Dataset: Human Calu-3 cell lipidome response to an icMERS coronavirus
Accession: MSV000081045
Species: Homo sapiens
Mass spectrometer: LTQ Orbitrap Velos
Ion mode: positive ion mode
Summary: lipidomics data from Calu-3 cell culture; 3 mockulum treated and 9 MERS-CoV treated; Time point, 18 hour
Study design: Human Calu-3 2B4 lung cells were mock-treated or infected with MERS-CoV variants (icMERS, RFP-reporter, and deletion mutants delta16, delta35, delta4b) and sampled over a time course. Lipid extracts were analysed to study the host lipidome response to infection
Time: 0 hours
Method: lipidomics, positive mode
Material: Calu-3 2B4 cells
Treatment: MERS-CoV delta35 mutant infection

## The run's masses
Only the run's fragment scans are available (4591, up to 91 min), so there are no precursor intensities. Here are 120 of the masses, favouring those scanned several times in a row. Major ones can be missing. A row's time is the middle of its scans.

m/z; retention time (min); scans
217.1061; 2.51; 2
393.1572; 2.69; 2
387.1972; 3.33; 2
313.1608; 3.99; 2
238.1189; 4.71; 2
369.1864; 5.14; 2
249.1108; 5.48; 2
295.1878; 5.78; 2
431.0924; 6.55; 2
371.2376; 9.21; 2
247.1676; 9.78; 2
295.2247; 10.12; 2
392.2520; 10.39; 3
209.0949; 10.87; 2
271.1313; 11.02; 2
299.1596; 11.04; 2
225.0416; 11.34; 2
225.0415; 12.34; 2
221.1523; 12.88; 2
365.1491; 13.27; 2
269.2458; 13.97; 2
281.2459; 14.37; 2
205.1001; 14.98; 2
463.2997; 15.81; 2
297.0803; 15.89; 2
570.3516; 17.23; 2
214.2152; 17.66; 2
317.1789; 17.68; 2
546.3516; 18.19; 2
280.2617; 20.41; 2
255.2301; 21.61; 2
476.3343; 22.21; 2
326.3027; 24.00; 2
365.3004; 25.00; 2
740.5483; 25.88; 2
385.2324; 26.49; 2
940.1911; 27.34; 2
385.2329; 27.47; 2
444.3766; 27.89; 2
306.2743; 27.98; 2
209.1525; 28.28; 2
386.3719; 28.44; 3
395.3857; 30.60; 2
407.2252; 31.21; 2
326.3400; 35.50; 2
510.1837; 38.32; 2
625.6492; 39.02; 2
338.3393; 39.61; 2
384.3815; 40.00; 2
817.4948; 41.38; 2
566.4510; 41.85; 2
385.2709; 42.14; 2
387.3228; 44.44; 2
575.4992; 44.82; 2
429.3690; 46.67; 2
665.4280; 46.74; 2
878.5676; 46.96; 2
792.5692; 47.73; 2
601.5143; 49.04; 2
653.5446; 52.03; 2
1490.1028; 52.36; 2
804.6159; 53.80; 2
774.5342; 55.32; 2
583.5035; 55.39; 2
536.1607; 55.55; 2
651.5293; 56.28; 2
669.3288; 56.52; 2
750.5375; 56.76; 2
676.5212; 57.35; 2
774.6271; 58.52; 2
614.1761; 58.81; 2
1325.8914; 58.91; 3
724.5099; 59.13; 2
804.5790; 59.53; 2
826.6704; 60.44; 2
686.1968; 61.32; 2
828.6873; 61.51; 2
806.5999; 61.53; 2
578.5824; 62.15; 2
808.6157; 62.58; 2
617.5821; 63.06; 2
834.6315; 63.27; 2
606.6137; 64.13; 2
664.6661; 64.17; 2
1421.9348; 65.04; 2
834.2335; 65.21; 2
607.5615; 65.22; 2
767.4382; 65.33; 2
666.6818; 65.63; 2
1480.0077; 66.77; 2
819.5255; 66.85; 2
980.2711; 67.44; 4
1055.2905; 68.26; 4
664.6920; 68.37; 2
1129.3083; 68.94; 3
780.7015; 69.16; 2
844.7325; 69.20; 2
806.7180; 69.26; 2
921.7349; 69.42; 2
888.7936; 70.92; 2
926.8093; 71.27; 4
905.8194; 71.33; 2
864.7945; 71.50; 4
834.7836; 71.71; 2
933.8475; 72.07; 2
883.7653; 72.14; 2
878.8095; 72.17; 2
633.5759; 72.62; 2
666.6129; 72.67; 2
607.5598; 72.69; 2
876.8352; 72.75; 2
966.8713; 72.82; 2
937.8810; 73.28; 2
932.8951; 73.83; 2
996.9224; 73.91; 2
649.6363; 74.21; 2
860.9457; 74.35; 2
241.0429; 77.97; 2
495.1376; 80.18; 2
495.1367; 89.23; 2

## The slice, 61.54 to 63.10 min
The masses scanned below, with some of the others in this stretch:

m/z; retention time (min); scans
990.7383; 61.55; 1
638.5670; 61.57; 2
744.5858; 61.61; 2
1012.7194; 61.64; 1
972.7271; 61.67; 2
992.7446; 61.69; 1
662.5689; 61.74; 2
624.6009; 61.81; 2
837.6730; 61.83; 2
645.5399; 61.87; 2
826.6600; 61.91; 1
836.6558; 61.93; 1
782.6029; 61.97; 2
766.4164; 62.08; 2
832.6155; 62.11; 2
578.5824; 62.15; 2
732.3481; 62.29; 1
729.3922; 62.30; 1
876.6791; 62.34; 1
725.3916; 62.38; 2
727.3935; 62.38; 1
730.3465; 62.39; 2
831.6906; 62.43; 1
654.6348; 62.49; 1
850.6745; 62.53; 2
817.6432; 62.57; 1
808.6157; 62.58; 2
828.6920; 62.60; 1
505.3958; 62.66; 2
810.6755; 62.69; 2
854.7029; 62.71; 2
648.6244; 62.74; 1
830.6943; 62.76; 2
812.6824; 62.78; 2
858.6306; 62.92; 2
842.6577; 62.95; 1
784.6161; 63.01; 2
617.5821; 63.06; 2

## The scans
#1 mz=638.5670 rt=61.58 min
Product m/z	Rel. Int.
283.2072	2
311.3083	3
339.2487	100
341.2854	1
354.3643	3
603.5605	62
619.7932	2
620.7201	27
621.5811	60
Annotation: The ion is C39H76NO5+. This scan alone may not settle the call. Much of the strong signal is not assigned to this ion.

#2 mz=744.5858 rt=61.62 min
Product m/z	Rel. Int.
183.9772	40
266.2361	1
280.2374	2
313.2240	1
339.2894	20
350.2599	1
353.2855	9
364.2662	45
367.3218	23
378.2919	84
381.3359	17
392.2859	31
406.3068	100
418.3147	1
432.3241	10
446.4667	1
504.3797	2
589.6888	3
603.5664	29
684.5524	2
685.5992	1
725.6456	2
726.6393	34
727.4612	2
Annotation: C42H83NO7P+; most likely C42H82NO7P as [M+H]+. No structure assigned. Estimated probability 0.77.
Peaks:
339.2894 = C21H39O3+
367.3218 = C26H41N+•
381.3359 = C24H45O3+
406.3068 = C21H45NO4P+
432.3241 = C23H47NO4P+
603.5664 = C40H75O3+

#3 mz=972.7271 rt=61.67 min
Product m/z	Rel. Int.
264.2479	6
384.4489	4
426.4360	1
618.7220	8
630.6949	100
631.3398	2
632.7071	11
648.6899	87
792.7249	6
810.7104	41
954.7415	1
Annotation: The ion is C54H102NO13+. This scan alone may not settle the call.

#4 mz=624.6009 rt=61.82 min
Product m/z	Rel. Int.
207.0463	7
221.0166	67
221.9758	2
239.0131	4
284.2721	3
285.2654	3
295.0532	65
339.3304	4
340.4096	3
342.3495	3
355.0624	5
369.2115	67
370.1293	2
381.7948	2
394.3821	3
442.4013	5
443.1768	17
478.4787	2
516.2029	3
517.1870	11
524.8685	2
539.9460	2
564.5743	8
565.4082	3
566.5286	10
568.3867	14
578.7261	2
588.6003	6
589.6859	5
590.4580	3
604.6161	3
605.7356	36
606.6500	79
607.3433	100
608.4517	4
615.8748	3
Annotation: Likely siloxane background ion. This scan alone may not settle the call. Estimated probability 0.93.

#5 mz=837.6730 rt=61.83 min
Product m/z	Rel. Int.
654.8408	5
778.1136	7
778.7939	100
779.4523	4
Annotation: The ion is C47H95N2NaO6P+. This scan alone may not settle the call. Much of the strong signal is not assigned to this ion.

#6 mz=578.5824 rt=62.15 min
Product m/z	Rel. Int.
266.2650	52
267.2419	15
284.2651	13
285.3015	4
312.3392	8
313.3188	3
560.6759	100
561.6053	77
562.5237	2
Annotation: The ion is C38H76NO2+. This scan alone may not settle the call. Much of the strong signal is not assigned to this ion.

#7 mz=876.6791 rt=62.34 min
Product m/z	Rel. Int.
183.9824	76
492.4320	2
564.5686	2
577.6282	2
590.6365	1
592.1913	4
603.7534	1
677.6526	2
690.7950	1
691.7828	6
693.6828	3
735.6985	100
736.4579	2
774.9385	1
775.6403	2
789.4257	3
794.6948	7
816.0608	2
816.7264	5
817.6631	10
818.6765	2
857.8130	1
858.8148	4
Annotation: Best ion formula, uncertain: C52H95NO7P+. This scan alone may not settle the call. Estimated probability 0.84.
Peaks:
735.6985 = C51H91O2+

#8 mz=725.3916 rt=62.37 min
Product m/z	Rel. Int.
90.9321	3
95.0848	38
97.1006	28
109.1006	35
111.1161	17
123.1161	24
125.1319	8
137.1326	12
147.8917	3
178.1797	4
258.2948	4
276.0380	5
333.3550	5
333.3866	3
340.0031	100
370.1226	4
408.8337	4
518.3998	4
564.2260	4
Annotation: Fragments with one fitting formula: 137.1326 C10H17+, 125.1319 C9H17+, 123.1161 C9H15+, 111.1161 C8H15+, 109.1006 C8H13+, 97.1006 C7H13+, 95.0848 C7H11+.

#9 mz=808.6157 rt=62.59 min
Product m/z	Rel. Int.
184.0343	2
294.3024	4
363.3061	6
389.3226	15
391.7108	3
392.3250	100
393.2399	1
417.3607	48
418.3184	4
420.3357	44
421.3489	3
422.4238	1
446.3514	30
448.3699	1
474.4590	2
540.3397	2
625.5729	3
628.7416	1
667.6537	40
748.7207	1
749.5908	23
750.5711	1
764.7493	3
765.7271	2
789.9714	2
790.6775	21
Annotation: Best ion formula, uncertain: C47H87NO7P+.

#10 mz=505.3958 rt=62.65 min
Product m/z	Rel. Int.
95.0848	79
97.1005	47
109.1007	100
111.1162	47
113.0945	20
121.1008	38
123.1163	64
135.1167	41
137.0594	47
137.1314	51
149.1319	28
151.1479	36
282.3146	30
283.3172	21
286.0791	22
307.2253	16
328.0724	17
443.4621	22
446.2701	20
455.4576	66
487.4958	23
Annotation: Best ion formula, uncertain: C30H53N2O4+. This scan alone may not settle the call. Estimated probability 0.69.
Peaks:
95.0848 = C7H11+
97.1005 = C7H13+
109.1007 = C8H13+
111.1162 = C8H15+
121.1008 = C9H13+
123.1163 = C9H15+
135.1167 = C10H15+
137.0594 = C8H9O2+
137.1314 = C10H17+
149.1319 = C11H17+
151.1479 = C11H19+
282.3146 = C19H40N+
307.2253 = C19H31O3+

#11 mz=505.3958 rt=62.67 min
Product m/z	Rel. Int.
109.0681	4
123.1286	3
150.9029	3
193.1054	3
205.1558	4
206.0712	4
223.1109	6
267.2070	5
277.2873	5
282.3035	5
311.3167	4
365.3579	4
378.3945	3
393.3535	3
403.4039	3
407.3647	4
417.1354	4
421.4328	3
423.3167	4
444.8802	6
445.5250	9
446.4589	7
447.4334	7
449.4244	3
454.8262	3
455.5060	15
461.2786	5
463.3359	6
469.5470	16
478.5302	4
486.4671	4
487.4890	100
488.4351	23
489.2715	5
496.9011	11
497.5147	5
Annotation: Best ion formula, uncertain: C30H53N2O4+. This scan alone may not settle the call.

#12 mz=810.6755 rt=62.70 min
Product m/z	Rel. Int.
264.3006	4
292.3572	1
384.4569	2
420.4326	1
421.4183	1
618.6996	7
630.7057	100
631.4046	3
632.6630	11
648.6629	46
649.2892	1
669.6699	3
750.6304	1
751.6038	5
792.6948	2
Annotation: The ion is C48H92NO8+. This scan alone may not settle the call.

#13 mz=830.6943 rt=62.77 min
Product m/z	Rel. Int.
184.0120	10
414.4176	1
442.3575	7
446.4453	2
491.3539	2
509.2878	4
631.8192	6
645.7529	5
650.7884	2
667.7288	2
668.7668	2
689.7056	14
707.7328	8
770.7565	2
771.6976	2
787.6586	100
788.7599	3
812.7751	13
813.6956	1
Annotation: Best ion formula, uncertain: C48H97NO7P+.

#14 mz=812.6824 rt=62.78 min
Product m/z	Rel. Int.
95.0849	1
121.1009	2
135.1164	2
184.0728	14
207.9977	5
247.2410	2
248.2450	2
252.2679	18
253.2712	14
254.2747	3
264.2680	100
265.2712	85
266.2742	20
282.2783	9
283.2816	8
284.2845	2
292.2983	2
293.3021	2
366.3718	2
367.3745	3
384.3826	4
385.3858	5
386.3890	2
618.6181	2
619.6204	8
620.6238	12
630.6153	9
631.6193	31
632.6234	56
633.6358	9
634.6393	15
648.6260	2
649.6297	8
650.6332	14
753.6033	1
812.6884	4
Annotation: Best ion formula, uncertain: C48H95NO6P+. Another ion of the same compound would help confirm this. Estimated probability 0.82.
Peaks:
184.0728 = C5H15NO4P+
252.2679 = C17H34N+
264.2680 = C18H34N+
282.2783 = C18H36NO+
384.3826 = C24H50NO2+
630.6153 = C42H80NO2+
812.6884 = C48H95NO6P+ (precursor)

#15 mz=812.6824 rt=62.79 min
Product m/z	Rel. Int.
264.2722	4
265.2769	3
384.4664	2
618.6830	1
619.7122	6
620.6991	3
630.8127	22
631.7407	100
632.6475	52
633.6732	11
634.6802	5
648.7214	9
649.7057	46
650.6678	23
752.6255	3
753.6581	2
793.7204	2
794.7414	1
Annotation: Best ion formula, uncertain: C48H95NO6P+. Another ion of the same compound would help confirm this.

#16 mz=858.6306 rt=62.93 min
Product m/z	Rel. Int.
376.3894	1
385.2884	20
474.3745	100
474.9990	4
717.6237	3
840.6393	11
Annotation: Best ion formula, uncertain: C51H89NO7P+. This scan alone may not settle the call.

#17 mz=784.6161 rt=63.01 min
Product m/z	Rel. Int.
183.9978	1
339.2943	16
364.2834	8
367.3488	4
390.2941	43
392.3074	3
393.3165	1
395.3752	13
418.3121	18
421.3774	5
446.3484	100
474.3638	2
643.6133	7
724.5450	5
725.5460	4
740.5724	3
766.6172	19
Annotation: Tentatively the lipid PE O-40:3 (C45H86NO7P, [M+H]+). This scan alone may not settle the call. Estimated probability 0.66.
Peaks:
364.2834 = C22H38NO3+
421.3774 = C24H54O3P+
643.6133 = C40H84O3P+
725.5460 = C42H78O7P+ (C3H9N lost)

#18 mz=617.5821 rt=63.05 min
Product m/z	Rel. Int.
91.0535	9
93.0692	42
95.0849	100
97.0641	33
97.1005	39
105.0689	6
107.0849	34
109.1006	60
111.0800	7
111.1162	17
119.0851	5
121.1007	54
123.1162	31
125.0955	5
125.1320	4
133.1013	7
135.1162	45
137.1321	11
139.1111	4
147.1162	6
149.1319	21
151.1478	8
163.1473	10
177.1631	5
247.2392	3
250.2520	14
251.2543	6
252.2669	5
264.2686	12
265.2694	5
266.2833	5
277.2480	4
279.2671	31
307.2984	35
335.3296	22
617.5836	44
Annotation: Best ion formula, uncertain: C41H77O3+. This scan alone may not settle the call. Estimated probability 0.70.
Peaks:
91.0535 = C7H7+
93.0692 = C7H9+
95.0849 = C7H11+
97.0641 = C6H9O+
97.1005 = C7H13+
105.0689 = C8H9+
107.0849 = C8H11+
109.1006 = C8H13+
111.0800 = C7H11O+
111.1162 = C8H15+
119.0851 = C9H11+
121.1007 = C9H13+
123.1162 = C9H15+
125.0955 = C8H13O+
133.1013 = C10H13+
135.1162 = C10H15+
137.1321 = C10H17+
139.1111 = C9H15O+
147.1162 = C11H15+
149.1319 = C11H17+
151.1478 = C11H19+
163.1473 = C12H19+
177.1631 = C13H21+
279.2671 = C19H35O+
307.2984 = C21H39O+
335.3296 = C23H43O+
617.5836 = C41H77O3+ (precursor)

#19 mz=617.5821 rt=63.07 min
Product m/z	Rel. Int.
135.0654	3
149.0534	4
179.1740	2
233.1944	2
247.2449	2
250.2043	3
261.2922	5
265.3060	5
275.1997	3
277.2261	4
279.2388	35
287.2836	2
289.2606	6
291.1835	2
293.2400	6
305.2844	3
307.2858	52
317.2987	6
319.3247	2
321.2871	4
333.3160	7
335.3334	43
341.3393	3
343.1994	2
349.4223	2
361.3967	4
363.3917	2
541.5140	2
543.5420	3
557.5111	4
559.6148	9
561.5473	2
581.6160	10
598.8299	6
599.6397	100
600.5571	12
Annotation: Best ion formula, uncertain: C41H77O3+. This scan alone may not settle the call.

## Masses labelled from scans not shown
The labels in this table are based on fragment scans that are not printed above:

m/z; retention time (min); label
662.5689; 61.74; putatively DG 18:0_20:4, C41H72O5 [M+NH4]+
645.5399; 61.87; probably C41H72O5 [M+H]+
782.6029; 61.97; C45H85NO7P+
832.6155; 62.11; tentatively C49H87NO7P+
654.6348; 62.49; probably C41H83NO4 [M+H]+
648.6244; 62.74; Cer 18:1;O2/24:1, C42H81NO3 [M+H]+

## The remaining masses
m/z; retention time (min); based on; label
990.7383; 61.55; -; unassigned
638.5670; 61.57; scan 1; probably C39H76NO5+ (the spectrum may be mixed)
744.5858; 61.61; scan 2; probably C42H82NO7P [M+H]+
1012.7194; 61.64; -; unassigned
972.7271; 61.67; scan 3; probably C54H102NO13+
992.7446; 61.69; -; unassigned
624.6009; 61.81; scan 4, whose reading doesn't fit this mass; unassigned
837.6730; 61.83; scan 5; probably C47H95N2NaO6P+ (the spectrum may be mixed)
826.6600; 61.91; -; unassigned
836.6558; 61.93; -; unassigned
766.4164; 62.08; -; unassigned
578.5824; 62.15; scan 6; probably C38H76NO2+ (the spectrum may be mixed)
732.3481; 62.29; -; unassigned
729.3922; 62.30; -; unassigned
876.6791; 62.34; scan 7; tentatively C52H95NO7P+
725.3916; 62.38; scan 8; unassigned
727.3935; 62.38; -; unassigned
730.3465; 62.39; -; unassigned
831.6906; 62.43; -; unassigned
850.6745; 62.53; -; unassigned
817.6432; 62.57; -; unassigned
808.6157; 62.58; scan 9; tentatively C47H87NO7P+
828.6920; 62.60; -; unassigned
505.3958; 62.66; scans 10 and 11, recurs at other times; tentatively C30H53N2O4+ (perhaps background, or a peak's tail)
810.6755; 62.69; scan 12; probably C48H92NO8+
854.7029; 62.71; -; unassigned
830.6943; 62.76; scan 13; tentatively C48H97NO7P+
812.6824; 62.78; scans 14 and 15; tentatively C48H95NO6P+
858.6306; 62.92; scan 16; tentatively C51H89NO7P+
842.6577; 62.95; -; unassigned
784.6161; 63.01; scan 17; tentatively PE O-40:3, C45H86NO7P [M+H]+
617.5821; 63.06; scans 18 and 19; tentatively C41H77O3+